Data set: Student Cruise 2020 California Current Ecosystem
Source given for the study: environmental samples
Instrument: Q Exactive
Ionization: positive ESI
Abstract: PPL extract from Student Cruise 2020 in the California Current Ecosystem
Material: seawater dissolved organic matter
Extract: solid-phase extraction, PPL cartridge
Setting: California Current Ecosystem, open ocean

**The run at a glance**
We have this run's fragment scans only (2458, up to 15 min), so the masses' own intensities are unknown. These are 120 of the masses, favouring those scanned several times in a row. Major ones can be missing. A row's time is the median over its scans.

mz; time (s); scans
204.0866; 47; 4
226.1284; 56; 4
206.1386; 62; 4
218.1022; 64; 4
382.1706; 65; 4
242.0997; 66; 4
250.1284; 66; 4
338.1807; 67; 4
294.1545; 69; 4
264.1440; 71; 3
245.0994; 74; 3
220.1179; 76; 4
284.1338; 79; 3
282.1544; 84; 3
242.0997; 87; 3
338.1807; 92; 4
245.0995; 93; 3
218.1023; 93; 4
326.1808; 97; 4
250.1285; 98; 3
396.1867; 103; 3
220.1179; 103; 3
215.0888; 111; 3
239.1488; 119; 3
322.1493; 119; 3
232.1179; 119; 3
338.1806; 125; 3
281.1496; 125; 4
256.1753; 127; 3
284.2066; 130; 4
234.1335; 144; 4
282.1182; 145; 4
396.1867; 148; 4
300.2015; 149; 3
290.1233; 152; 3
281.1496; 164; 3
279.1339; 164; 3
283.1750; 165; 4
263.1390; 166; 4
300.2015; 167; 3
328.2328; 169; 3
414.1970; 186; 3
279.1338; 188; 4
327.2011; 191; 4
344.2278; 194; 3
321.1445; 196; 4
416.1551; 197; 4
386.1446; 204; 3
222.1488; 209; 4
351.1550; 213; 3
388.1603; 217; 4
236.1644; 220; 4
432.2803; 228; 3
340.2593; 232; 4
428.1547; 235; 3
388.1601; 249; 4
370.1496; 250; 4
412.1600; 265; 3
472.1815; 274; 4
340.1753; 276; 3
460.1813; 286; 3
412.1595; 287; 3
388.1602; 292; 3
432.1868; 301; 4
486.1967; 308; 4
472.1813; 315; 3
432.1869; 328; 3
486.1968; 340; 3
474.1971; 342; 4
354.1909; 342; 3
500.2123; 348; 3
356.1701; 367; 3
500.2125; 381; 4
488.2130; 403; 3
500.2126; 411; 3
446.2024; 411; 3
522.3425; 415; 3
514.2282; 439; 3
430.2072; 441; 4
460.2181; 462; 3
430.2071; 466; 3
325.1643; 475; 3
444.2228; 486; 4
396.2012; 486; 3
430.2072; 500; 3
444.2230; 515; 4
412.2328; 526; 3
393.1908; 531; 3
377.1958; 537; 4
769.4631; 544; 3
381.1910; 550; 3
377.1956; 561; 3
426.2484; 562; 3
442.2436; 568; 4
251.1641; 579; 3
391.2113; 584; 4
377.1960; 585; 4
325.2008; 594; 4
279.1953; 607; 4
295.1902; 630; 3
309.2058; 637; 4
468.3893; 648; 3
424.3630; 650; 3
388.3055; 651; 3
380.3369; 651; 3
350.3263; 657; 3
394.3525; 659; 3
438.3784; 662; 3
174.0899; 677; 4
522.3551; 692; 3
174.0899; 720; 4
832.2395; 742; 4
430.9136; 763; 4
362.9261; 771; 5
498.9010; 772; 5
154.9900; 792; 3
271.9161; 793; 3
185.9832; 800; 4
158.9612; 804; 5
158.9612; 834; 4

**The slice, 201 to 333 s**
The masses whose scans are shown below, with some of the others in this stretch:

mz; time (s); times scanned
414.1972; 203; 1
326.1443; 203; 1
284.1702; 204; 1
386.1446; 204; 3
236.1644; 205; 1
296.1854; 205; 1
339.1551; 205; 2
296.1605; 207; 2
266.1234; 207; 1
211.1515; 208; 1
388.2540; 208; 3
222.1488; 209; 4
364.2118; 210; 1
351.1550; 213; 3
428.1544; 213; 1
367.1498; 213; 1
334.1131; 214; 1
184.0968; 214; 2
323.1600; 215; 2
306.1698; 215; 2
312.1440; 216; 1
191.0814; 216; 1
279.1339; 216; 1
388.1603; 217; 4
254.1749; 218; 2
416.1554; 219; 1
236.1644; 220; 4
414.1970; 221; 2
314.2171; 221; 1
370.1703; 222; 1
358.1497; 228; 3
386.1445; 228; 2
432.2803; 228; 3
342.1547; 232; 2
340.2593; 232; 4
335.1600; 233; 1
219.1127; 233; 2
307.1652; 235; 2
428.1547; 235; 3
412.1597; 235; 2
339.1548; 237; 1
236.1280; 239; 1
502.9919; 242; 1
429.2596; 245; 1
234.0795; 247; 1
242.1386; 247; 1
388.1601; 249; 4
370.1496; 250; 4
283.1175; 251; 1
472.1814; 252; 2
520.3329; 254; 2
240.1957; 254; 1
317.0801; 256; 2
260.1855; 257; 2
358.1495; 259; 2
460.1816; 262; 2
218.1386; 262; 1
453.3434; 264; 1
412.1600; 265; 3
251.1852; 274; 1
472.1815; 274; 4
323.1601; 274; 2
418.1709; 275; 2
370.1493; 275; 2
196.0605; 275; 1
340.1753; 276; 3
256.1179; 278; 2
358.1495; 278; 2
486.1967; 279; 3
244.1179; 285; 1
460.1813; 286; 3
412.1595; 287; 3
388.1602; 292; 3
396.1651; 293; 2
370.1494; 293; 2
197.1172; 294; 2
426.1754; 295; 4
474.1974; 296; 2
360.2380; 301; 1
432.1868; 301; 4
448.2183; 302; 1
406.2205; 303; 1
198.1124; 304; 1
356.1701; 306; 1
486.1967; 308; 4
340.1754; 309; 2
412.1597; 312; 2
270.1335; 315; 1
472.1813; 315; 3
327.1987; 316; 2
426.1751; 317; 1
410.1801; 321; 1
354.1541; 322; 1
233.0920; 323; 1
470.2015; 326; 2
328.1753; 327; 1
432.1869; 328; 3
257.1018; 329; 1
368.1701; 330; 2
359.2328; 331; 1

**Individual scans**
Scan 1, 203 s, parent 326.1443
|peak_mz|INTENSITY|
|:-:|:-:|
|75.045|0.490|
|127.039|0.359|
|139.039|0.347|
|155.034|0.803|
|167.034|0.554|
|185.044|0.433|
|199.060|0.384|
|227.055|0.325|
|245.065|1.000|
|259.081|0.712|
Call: C12H24NO9+; most likely C12H20O9 as [M+NH4]+. No structure assigned.
Peak assignments:
75.045: C3H7O2+
127.039: C6H7O3+
139.039: C7H7O3+
155.034: C7H7O4+
167.034: C8H7O4+
199.060: C9H11O5+
227.055: C10H11O6+
245.065: C10H13O7+
259.081: C11H15O7+

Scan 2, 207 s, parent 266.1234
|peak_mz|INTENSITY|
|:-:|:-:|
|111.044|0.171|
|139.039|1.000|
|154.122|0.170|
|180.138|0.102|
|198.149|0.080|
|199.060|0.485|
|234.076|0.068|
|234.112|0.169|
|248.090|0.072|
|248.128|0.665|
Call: C10H20NO7+; most likely C10H16O7 as [M+NH4]+. No structure assigned.
Peak assignments:
111.044: C6H7O2+
139.039: C7H7O3+
154.122: C9H16NO+ (loss of CH4O6)
199.060: C9H11O5+

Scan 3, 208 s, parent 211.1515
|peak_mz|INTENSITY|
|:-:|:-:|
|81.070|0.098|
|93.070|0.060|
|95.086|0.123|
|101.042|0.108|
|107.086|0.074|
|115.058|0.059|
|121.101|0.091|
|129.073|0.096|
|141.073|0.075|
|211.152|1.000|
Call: The ion is C13H23S+.
Peak assignments:
81.070: C6H9+ (loss of C7H14S)
93.070: C7H9+ (loss of C6H14S)
95.086: C7H11+ (loss of C6H12S)
101.042: C5H9S+ (loss of C8H14)
107.086: C8H11+ (loss of C5H12S)
115.058: C6H11S+ (loss of C7H12)
121.101: C9H13+ (loss of C4H10S)
129.073: C7H13S+ (loss of C6H10)
141.073: C8H13S+ (loss of C5H10)
211.152: C13H23S+ (precursor)

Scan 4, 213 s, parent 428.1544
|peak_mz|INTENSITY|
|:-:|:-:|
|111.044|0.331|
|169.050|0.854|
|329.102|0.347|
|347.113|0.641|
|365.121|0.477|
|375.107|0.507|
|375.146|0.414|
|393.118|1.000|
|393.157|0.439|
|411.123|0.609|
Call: C19H26NO10+; most likely C19H22O10 as [M+NH4]+. No structure assigned.
Peak assignments:
111.044: C6H7O2+
169.050: C8H9O4+
347.113: C18H19O7+
375.107: C19H19O8+ (loss of 2 H2O + NH3)
393.118: C19H21O9+ (loss of H2O + NH3)

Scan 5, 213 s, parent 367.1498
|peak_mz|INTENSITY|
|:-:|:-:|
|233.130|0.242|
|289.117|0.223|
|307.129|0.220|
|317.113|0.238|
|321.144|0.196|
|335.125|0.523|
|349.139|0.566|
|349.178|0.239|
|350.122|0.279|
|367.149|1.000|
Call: The ion is C17H23N2O7+.
Peak assignments:
233.130: C13H17N2O2+ (loss of C4H6O5)
289.117: C12H19NO7+•
307.129: C15H19N2O5+ (loss of C2H4O2)
317.113: C16H17N2O5+
335.125: C16H19N2O6+ (loss of CH4O)
349.139: C17H21N2O6+ (loss of H2O)
367.149: C17H23N2O7+ (precursor)

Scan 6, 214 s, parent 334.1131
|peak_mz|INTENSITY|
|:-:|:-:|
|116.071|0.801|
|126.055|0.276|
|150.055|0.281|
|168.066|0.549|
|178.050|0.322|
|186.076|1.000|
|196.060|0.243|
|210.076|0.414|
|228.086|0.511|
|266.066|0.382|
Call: Tentative composition C13H20NO9+.
Peak assignments:
116.071: C5H10NO2+
126.055: C6H8NO2+
150.055: C8H8NO2+ (loss of C5H12O7)
168.066: C8H10NO3+ (loss of C5H10O6)
178.050: C9H8NO3+
186.076: C8H12NO4+ (loss of C5H8O5)
196.060: C9H10NO4+ (loss of C4H10O5)
210.076: C10H12NO4+ (loss of C3H8O5)
266.066: C12H12NO6+

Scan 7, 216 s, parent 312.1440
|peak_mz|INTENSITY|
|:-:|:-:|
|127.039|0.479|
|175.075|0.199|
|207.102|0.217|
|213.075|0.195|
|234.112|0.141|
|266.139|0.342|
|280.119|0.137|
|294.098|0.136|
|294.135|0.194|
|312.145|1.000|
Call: C15H22NO6+; most likely C15H21NO6 as [M+H]+. No structure assigned.
Candidates for C15H21NO6 [M+H]+, with the chance of each:
Domoic acid, CC(=CC=CC(C)C(=O)O)C1CNC(C(=O)O)C1CC(=O)O 16%
not listed 84%
Peak assignments:
127.039: C6H7O3+ (loss of C9H15NO3)
175.075: C11H11O2+ (loss of C4H11NO4)
207.102: C12H15O3+ (loss of C3H7NO3)
213.075: C10H13O5+ (loss of C5H9NO)
266.139: C14H20NO4+ (loss of CH2O2)
280.119: C14H18NO5+ (loss of CH4O)
294.135: C15H20NO5+ (loss of H2O)
312.145: C15H22NO6+ (precursor)

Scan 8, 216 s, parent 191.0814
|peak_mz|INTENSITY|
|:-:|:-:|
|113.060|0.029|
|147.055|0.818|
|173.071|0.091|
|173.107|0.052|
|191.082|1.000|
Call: The ion is C10H11N2O2+.
Peak assignments:
147.055: C8H7N2O+ (loss of C2H4O)
173.071: C10H9N2O+ (loss of H2O)
191.082: C10H11N2O2+ (precursor)

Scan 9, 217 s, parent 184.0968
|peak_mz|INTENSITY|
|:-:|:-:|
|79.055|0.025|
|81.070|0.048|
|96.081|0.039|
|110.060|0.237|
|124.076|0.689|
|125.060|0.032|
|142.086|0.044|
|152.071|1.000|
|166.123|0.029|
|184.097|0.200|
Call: C9H14NO3+; most likely C9H13NO3 as [M+H]+. No structure assigned.
Peak assignments:
81.070: C6H9+ (loss of C3H5NO3)
110.060: C6H8NO+ (loss of C3H6O2)
124.076: C7H10NO+ (loss of C2H4O2)
142.086: C7H12NO2+ (loss of C2H2O)
152.071: C8H10NO2+ (loss of CH4O)
184.097: C9H14NO3+ (precursor)

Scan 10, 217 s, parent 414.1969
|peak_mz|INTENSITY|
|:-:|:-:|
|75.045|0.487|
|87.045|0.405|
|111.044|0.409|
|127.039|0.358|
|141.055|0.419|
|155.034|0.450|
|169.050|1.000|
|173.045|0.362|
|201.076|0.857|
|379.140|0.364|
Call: C16H32NO11+; most likely C16H28O11 as [M+NH4]+. No structure assigned.
Peak assignments:
75.045: C3H7O2+
87.045: C4H7O2+
111.044: C6H7O2+
127.039: C6H7O3+
141.055: C7H9O3+
155.034: C7H7O4+
169.050: C8H9O4+
173.045: C7H9O5+
201.076: C9H13O5+

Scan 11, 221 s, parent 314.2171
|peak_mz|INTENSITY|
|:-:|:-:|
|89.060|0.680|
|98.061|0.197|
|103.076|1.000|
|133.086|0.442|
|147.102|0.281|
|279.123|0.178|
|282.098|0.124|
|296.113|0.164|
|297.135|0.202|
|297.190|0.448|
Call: C13H32NO7+; most likely C13H28O7 as [M+NH4]+. No structure assigned.
Candidates for C13H28O7 [M+NH4]+, with the chance of each:
hexaethylene glycol monomethyl ether, COCCOCCOCCOCCOCCOCCO 46%
not listed 54%
Peak assignments:
89.060: C4H9O2+
103.076: C5H11O2+
133.086: C6H13O3+
147.102: C7H15O3+

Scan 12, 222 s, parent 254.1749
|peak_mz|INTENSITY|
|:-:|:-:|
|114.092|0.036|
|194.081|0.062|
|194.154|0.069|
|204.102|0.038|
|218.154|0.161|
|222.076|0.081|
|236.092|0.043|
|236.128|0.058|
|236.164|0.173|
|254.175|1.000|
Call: The ion is C14H24NO3+.
Peak assignments:
114.092: C6H12NO+ (loss of C8H12O2)
194.154: C12H20NO+ (loss of C2H4O2)
218.154: C14H20NO+ (loss of 2 H2O)
236.164: C14H22NO2+ (loss of H2O)
254.175: C14H24NO3+ (precursor)

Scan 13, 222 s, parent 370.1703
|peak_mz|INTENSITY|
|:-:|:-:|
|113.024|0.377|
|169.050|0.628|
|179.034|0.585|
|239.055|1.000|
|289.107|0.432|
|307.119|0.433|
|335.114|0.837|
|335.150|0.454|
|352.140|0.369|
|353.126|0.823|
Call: Tentative composition C14H28NO10+. This scan alone may not settle the call. Some main peaks are unassigned, so the spectrum may be mixed.

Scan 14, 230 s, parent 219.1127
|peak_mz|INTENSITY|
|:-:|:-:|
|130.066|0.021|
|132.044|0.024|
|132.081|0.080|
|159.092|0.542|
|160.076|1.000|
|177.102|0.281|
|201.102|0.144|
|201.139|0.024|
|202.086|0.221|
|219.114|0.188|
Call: C12H15N2O2+; most likely C12H14N2O2 as [M+H]+. No structure assigned.
Candidates for C12H14N2O2 [M+H]+, with the chance of each:
N-Acetylserotonin, CC(=O)NCCc1c[nH]c2ccc(O)cc12 11%
3a-acetoxyl-1,2,3,3a,8,8a-hexahydropyrrolo-[2,3-b]indol, CC(=O)OC12CCNC1Nc1ccccc12 3%
not listed 86%
Peak assignments:
132.081: C9H10N+ (loss of C3H5NO2)
159.092: C10H11N2+ (loss of C2H4O2)
160.076: C10H10NO+ (loss of C2H5NO)
177.102: C10H13N2O+ (loss of C2H2O)
201.102: C12H13N2O+ (loss of H2O)
202.086: C12H12NO2+ (loss of NH3)
219.114: C12H15N2O2+ (precursor)

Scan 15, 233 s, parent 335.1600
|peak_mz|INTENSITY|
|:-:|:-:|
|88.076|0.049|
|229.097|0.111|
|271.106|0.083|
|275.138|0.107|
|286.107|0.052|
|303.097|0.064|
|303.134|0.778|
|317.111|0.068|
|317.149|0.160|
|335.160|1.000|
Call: Tentative composition C17H23N2O5+. This ion alone may not settle the call.

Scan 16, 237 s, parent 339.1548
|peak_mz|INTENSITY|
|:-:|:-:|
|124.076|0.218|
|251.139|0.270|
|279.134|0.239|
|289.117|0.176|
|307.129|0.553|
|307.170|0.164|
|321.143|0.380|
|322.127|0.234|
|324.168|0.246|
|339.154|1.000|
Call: The ion is C16H23N2O6+. This ion alone may not settle the call.
Peak assignments:
124.076: C7H10NO+
251.139: C13H19N2O3+ (loss of C3H4O3)
279.134: C14H19N2O4+ (loss of C2H4O2)
307.129: C15H19N2O5+ (loss of CH4O)
339.154: C16H23N2O6+ (precursor)

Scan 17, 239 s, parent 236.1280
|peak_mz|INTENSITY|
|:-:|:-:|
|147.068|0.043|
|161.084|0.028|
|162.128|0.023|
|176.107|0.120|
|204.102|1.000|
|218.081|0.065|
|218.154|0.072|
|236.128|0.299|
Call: C13H18NO3+; most likely C13H17NO3 as [M+H]+. No structure assigned.
Peak assignments:
176.107: C11H14NO+ (loss of C2H4O2)
204.102: C12H14NO2+ (loss of CH4O)
236.128: C13H18NO3+ (precursor)

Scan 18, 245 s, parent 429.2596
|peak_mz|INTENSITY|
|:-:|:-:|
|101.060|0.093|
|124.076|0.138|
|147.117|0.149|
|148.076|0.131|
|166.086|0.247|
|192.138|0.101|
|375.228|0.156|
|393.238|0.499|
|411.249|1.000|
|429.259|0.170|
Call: C21H37N2O7+; most likely C21H36N2O7 as [M+H]+. No structure assigned.
Peak assignments:
101.060: C5H9O2+
124.076: C7H10NO+
147.117: C11H15+
148.076: C9H10NO+
166.086: C9H12NO2+
192.138: C12H18NO+
375.228: C21H31N2O4+ (loss of 3 H2O)
393.238: C21H33N2O5+ (loss of 2 H2O)
411.249: C21H35N2O6+ (loss of H2O)
429.259: C21H37N2O7+ (precursor)

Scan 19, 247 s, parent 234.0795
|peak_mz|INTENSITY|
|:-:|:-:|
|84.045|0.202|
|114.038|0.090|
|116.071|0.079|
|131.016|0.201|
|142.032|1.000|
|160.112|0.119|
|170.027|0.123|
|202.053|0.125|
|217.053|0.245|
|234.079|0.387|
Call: The ion is C9H16NO4S+. Likely class: Carboxylic acids and derivatives.
Peak assignments:
84.045: C4H6NO+ (loss of C5H10O3S)
114.038: C5H8NS+ (loss of C4H8O4)
116.071: C5H10NO2+ (loss of C4H6O2S)
131.016: C5H7O2S+ (loss of C4H9NO2)
142.032: C6H8NOS+ (loss of C3H8O3)
170.027: C7H8NO2S+
202.053: C8H12NO3S+ (loss of CH4O)
217.053: C9H13O4S+ (loss of NH3)
234.079: C9H16NO4S+ (precursor)

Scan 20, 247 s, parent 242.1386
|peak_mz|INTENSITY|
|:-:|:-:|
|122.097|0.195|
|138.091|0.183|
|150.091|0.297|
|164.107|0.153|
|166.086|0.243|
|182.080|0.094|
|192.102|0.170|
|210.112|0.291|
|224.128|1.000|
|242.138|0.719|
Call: C12H20NO4+; most likely C12H19NO4 as [M+H]+. No structure assigned.
Peak assignments:
122.097: C8H12N+ (loss of C4H8O4)
138.091: C8H12NO+ (loss of C4H8O3)
150.091: C9H12NO+ (loss of C3H8O3)
164.107: C10H14NO+ (loss of C2H6O3)
166.086: C9H12NO2+ (loss of C3H8O2)
192.102: C11H14NO2+
210.112: C11H16NO3+ (loss of CH4O)
224.128: C12H18NO3+ (loss of H2O)
242.138: C12H20NO4+ (precursor)

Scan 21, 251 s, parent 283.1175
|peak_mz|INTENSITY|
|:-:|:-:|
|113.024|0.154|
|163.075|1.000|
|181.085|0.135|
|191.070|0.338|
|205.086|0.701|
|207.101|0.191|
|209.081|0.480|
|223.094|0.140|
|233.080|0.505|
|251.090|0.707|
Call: The ion is C14H19O6+.
Peak assignments:
113.024: C5H5O3+ (loss of C9H14O3)
163.075: C10H11O2+ (loss of C4H8O4)
191.070: C11H11O3+ (loss of C3H8O3)
205.086: C12H13O3+ (loss of C2H6O3)
207.101: C12H15O3+ (loss of C2H4O3)
209.081: C11H13O4+ (loss of C3H6O2)

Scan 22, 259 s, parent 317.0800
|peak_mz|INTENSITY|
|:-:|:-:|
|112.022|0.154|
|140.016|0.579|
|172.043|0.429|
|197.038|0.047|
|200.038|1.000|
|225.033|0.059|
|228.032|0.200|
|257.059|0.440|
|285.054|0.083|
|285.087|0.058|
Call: C12H17N2O6S+; most likely C12H16N2O6S as [M+H]+. No structure assigned. Likely class: Carboxylic acids and derivatives.
Candidates for C12H16N2O6S [M+H]+, with the chance of each:
COC(=O)CNC(=O)C1CSC2(C(=O)OC)CCC(=O)N12 (in silico) 11%
not listed 89%
Peak assignments:
112.022: C5H6NS+
140.016: C6H6NOS+ (loss of C6H11NO5)
172.043: C7H10NO2S+ (loss of C5H7NO4)
197.038: C8H9N2O2S+ (loss of C4H8O4)
200.038: C8H10NO3S+ (loss of C4H7NO3)
225.033: C9H9N2O3S+ (loss of C3H8O3)
228.032: C9H10NO4S+ (loss of C3H7NO2)
257.059: C10H13N2O4S+ (loss of C2H4O2)
285.054: C11H13N2O5S+ (loss of CH4O)

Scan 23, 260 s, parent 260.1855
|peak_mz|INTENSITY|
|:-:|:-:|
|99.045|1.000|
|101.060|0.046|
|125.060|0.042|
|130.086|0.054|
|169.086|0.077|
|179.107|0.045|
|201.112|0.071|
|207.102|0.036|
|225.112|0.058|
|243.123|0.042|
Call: The ion is C13H26NO4+.
Peak assignments:
99.045: C5H7O2+ (loss of C8H19NO2)
101.060: C5H9O2+ (loss of C8H17NO2)
125.060: C7H9O2+
130.086: C6H12NO2+ (loss of C7H14O2)
179.107: C11H15O2+
201.112: C10H17O4+ (loss of C3H9N)

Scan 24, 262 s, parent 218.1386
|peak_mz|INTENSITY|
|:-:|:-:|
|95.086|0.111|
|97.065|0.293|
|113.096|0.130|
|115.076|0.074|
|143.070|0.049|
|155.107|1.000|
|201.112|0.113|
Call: The ion is C10H20NO4+.
Peak assignments:
95.086: C7H11+ (loss of C3H9NO4)
97.065: C6H9O+ (loss of C4H11NO3)
113.096: C7H13O+ (loss of C3H7NO3)
115.076: C6H11O2+ (loss of C4H9NO2)
143.070: C7H11O3+ (loss of C3H9NO)
155.107: C9H15O2+ (loss of CH5NO2)
201.112: C10H17O4+ (loss of NH3)

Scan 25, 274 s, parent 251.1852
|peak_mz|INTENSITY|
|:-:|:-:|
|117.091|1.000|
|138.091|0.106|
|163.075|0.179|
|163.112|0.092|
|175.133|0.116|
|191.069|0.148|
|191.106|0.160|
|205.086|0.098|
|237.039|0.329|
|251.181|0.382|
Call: C12H27O5+; most likely C12H26O5 as [M+H]+. No structure assigned. Likely class: Organooxygen compounds.
Peak assignments:
117.091: C6H13O2+ (loss of C6H14O3)
163.112: C11H15O+
175.133: C9H19O3+ (loss of C3H8O2)

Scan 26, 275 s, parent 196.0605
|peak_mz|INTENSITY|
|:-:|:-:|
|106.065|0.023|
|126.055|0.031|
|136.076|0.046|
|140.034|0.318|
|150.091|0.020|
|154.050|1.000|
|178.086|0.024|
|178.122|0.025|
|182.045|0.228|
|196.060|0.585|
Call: The ion is C9H10NO4+.
Peak assignments:
140.034: C6H6NO3+ (loss of C3H4O)
154.050: C7H8NO3+ (loss of C2H2O)
182.045: C8H8NO4+ (loss of CH2)
196.060: C9H10NO4+ (precursor)

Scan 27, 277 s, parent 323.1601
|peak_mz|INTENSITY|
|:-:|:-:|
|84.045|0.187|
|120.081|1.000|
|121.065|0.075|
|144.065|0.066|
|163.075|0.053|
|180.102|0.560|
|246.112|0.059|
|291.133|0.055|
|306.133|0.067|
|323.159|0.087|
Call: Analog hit: 3-hydroxypentanoyl phenylalanine | CCC(O)CC(=O)NC(Cc1ccccc1)C(=O)O | [M+H]+ | delta +57.0215 | +C2H3NO. Likely C16H22N2O5, observed as [M+H]+. Treat the relationship as a lead only.
Peak assignments:
120.081: C8H10N+
121.065: C8H9O+
144.065: C6H10NO3+ (loss of C10H13NO2)
163.075: C10H11O2+ (loss of C6H12N2O3)
180.102: C10H14NO2+ (loss of C6H9NO3)
323.159: C16H23N2O5+ (precursor)

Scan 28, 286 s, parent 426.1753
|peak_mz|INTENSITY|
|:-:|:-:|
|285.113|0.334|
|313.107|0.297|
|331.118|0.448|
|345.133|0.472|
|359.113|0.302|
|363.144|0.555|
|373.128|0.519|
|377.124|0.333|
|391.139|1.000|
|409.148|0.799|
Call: The ion is C20H28NO9+.
Peak assignments:
285.113: C17H17O4+
313.107: C18H17O5+
331.118: C18H19O6+
345.133: C19H21O6+
359.113: C19H19O7+
363.144: C19H23O7+ (loss of CH5NO2)
373.128: C20H21O7+ (loss of 2 H2O + NH3)
377.124: C19H21O8+
391.139: C20H23O8+ (loss of H2O + NH3)

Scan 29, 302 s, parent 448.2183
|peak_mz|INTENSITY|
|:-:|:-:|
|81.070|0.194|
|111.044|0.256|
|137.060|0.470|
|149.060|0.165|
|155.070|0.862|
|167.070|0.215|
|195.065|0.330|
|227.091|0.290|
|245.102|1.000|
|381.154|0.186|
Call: C20H34NO10+; most likely C20H30O10 as [M+NH4]+. No structure assigned.
Peak assignments:
81.070: C6H9+
111.044: C6H7O2+
137.060: C8H9O2+
149.060: C9H9O2+
155.070: C8H11O3+
167.070: C9H11O3+
195.065: C10H11O4+
245.102: C11H17O6+

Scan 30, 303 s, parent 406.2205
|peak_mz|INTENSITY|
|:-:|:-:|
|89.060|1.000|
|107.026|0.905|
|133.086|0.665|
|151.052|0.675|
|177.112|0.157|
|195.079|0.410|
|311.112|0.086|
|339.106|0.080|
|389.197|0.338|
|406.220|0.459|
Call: C16H37ClNO8+; most likely C16H33ClO8 as [M+NH4]+. No structure assigned.
Candidates for C16H33ClO8 [M+NH4]+, with the chance of each:
OCCOCCOCCOCCOCCOCCOCCOCCCl 47%
not listed 53%
Peak assignments:
89.060: C4H9O2+
107.026: C4H8ClO+
133.086: C6H13O3+
151.052: C6H12ClO2+
177.112: C8H17O4+
195.079: C8H16ClO3+
406.220: C16H37ClNO8+ (precursor)

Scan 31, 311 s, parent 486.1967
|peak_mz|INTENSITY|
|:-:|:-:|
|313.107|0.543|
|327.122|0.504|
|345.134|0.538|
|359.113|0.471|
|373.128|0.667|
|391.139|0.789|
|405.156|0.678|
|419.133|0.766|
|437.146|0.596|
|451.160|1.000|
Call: C22H32NO11+; most likely C22H28O11 as [M+NH4]+. No structure assigned.
Peak assignments:
345.134: C19H21O6+
359.113: C19H19O7+
373.128: C20H21O7+
391.139: C20H23O8+
405.156: C21H25O8+
437.146: C21H25O10+
451.160: C22H27O10+ (loss of H2O + NH3)

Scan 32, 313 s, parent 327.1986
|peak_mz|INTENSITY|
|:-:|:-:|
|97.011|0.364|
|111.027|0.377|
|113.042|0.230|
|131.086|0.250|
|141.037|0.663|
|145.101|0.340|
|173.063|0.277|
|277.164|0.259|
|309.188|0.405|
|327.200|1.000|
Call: The ion is C18H31O3S+.
Peak assignments:
97.011: C5H5S+
111.027: C6H7S+
113.042: C6H9S+
131.086: C10H11+
141.037: C7H9OS+ (loss of C11H22O2)
145.101: C11H13+
173.063: C8H13O2S+ (loss of C10H18O)
309.188: C18H29O2S+ (loss of H2O)
327.200: C18H31O3S+ (precursor)

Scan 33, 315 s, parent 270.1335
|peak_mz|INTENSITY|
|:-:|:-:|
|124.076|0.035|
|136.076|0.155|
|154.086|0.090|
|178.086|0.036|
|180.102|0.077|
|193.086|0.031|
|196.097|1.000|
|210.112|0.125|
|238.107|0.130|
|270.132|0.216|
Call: The ion is C13H20NO5+.
Peak assignments:
136.076: C8H10NO+ (loss of C5H10O4)
154.086: C8H12NO2+ (loss of C5H8O3)
180.102: C10H14NO2+ (loss of C3H6O3)
196.097: C10H14NO3+ (loss of C3H6O2)
210.112: C11H16NO3+ (loss of C2H4O2)
238.107: C12H16NO4+ (loss of CH4O)
270.132: C13H20NO5+ (precursor)

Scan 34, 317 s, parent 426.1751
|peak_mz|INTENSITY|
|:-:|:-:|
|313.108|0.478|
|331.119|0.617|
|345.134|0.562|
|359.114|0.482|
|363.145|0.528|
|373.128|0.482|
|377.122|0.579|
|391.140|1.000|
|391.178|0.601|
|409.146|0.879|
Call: The ion is C20H28NO9+.
Peak assignments:
313.108: C18H17O5+
331.119: C18H19O6+
345.134: C19H21O6+
359.114: C19H19O7+
363.145: C19H23O7+ (loss of CH5NO2)
373.128: C20H21O7+ (loss of 2 H2O + NH3)
391.140: C20H23O8+ (loss of H2O + NH3)

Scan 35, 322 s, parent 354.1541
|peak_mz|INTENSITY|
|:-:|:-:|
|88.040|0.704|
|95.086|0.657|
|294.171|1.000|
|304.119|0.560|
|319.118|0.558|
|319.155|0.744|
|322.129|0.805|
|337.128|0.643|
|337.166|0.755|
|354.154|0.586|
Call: The ion is C17H24NO7+.
Peak assignments:
88.040: C3H6NO2+
95.086: C7H11+
304.119: C16H18NO5+
319.118: C17H19O6+ (loss of H2O + NH3)
322.129: C16H20NO6+ (loss of CH4O)
337.128: C17H21O7+ (loss of NH3)
354.154: C17H24NO7+ (precursor)

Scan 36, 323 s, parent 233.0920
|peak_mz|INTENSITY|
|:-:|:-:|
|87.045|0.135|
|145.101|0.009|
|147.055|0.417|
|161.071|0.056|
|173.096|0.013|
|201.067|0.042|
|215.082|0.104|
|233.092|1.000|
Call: C12H13N2O3+; most likely C12H12N2O3 as [M+H]+. No structure assigned.
Candidates for C12H12N2O3 [M+H]+, with the chance of each:
methyl 3-(4-oxoquinazolin-3-yl)propanoate, COC(=O)CCn1cnc2ccccc2c1=O 23%
not listed 77%
Peak assignments:
87.045: C4H7O2+ (loss of C8H6N2O)
147.055: C8H7N2O+ (loss of C4H6O2)
161.071: C9H9N2O+ (loss of C3H4O2)
201.067: C11H9N2O2+ (loss of CH4O)
215.082: C12H11N2O2+ (loss of H2O)
233.092: C12H13N2O3+ (precursor)

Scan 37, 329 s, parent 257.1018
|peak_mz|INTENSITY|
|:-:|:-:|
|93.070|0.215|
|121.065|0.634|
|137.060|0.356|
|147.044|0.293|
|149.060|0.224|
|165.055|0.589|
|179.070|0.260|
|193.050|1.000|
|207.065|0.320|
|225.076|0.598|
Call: C12H17O6+; most likely C12H16O6 as [M+H]+. No structure assigned.
Peak assignments:
93.070: C7H9+ (loss of C5H8O6)
121.065: C8H9O+ (loss of C4H8O5)
137.060: C8H9O2+ (loss of C4H8O4)
147.044: C9H7O2+
149.060: C9H9O2+ (loss of C3H8O4)
165.055: C9H9O3+ (loss of C3H8O3)
179.070: C10H11O3+ (loss of C2H6O3)
193.050: C10H9O4+
207.065: C11H11O4+
225.076: C11H13O5+ (loss of CH4O)

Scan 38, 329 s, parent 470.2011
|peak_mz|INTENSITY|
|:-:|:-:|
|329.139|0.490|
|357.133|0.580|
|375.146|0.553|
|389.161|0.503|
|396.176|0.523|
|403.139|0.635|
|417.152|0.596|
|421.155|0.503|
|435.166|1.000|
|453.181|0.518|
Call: C22H32NO10+; most likely C22H28O10 as [M+NH4]+. No structure assigned.
Peak assignments:
329.139: C19H21O5+
375.146: C20H23O7+
389.161: C21H25O7+
403.139: C21H23O8+
435.166: C22H27O9+ (loss of H2O + NH3)

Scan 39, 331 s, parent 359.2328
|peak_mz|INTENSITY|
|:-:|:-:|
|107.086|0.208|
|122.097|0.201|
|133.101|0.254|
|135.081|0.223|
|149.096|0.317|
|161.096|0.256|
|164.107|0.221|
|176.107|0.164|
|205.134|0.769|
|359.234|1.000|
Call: C21H31N2O3+; most likely C21H30N2O3 as [M+H]+. No structure assigned.
Peak assignments:
107.086: C8H11+
122.097: C8H12N+
133.101: C10H13+
135.081: C9H11O+
149.096: C10H13O+
161.096: C11H13O+ (loss of C10H18N2O2)
164.107: C10H14NO+ (loss of C11H17NO2)
176.107: C11H14NO+ (loss of C10H17NO2)
205.134: C12H17N2O+ (loss of C9H14O2)
359.234: C21H31N2O3+ (precursor)

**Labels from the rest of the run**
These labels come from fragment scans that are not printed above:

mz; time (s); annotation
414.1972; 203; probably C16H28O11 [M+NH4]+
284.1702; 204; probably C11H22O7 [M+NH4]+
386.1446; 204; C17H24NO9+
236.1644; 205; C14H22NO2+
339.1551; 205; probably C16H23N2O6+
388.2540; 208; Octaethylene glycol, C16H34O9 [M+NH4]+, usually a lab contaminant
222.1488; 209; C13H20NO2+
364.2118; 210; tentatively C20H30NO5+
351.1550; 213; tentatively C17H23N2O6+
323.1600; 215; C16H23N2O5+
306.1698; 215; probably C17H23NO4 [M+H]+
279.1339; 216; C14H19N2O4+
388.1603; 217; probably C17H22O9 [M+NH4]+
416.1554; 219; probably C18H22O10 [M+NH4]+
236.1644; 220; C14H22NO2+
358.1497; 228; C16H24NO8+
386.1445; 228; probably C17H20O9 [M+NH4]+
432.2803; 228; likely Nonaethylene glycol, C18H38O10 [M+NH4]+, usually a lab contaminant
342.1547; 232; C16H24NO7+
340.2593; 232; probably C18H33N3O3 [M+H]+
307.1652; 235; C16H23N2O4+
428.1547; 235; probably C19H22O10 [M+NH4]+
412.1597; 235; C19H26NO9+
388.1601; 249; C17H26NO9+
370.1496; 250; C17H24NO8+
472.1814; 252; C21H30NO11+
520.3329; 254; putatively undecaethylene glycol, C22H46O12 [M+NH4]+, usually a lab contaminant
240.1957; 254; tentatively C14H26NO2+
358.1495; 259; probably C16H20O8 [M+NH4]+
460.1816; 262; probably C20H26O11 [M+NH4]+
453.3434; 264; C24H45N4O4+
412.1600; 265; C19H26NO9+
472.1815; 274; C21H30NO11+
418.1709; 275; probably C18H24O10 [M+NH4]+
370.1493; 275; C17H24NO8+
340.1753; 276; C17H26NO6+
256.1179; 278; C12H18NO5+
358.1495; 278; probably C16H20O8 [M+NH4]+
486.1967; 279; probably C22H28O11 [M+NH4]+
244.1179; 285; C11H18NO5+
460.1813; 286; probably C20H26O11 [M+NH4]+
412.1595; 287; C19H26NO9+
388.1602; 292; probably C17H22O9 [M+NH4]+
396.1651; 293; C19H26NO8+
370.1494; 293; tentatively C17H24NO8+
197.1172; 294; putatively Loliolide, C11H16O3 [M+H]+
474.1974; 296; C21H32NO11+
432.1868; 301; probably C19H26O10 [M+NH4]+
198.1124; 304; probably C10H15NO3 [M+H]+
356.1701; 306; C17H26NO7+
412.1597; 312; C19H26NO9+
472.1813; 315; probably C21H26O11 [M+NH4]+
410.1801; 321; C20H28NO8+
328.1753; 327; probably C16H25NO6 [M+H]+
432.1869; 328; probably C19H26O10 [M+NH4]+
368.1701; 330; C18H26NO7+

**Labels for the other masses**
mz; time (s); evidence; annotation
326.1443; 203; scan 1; probably C12H20O9 [M+NH4]+
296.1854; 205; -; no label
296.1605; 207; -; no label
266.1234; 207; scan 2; probably C10H16O7 [M+NH4]+
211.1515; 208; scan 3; C13H23S+
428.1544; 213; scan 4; probably C19H22O10 [M+NH4]+
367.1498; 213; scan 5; C17H23N2O7+
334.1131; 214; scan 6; tentatively C13H20NO9+
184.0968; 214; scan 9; probably C9H13NO3 [M+H]+
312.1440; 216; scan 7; probably C15H21NO6 [M+H]+
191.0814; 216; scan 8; C10H11N2O2+
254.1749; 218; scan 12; C14H24NO3+
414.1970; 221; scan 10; probably C16H28O11 [M+NH4]+
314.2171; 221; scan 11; probably C13H28O7 [M+NH4]+
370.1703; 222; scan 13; tentatively C14H28NO10+ (the spectrum may be mixed)
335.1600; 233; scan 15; tentatively C17H23N2O5+
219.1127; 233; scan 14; probably C12H14N2O2 [M+H]+
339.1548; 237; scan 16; probably C16H23N2O6+
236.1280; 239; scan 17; probably C13H17NO3 [M+H]+
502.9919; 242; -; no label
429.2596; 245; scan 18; probably C21H36N2O7 [M+H]+
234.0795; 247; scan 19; C9H16NO4S+
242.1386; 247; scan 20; probably C12H19NO4 [M+H]+
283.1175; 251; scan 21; C14H19O6+
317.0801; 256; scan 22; probably C12H16N2O6S [M+H]+
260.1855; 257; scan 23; C13H26NO4+
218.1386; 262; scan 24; C10H20NO4+
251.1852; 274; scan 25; probably C12H26O5 [M+H]+
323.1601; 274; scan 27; probably C16H22N2O5 [M+H]+
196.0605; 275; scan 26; C9H10NO4+
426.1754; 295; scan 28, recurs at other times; C20H28NO9+ (perhaps background, or a peak's tail)
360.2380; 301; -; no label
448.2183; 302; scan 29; probably C20H30O10 [M+NH4]+
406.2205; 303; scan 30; probably C16H33ClO8 [M+NH4]+
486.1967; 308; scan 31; probably C22H28O11 [M+NH4]+
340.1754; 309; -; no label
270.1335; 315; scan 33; C13H20NO5+
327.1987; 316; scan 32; C18H31O3S+
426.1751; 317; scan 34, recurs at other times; C20H28NO9+ (perhaps background, or a peak's tail)
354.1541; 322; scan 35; C17H24NO7+
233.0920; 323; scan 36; probably C12H12N2O3 [M+H]+
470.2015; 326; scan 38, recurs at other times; probably C22H28O10 [M+NH4]+ (perhaps background, or a peak's tail)
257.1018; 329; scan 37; probably C12H16O6 [M+H]+
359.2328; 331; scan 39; probably C21H30N2O3 [M+H]+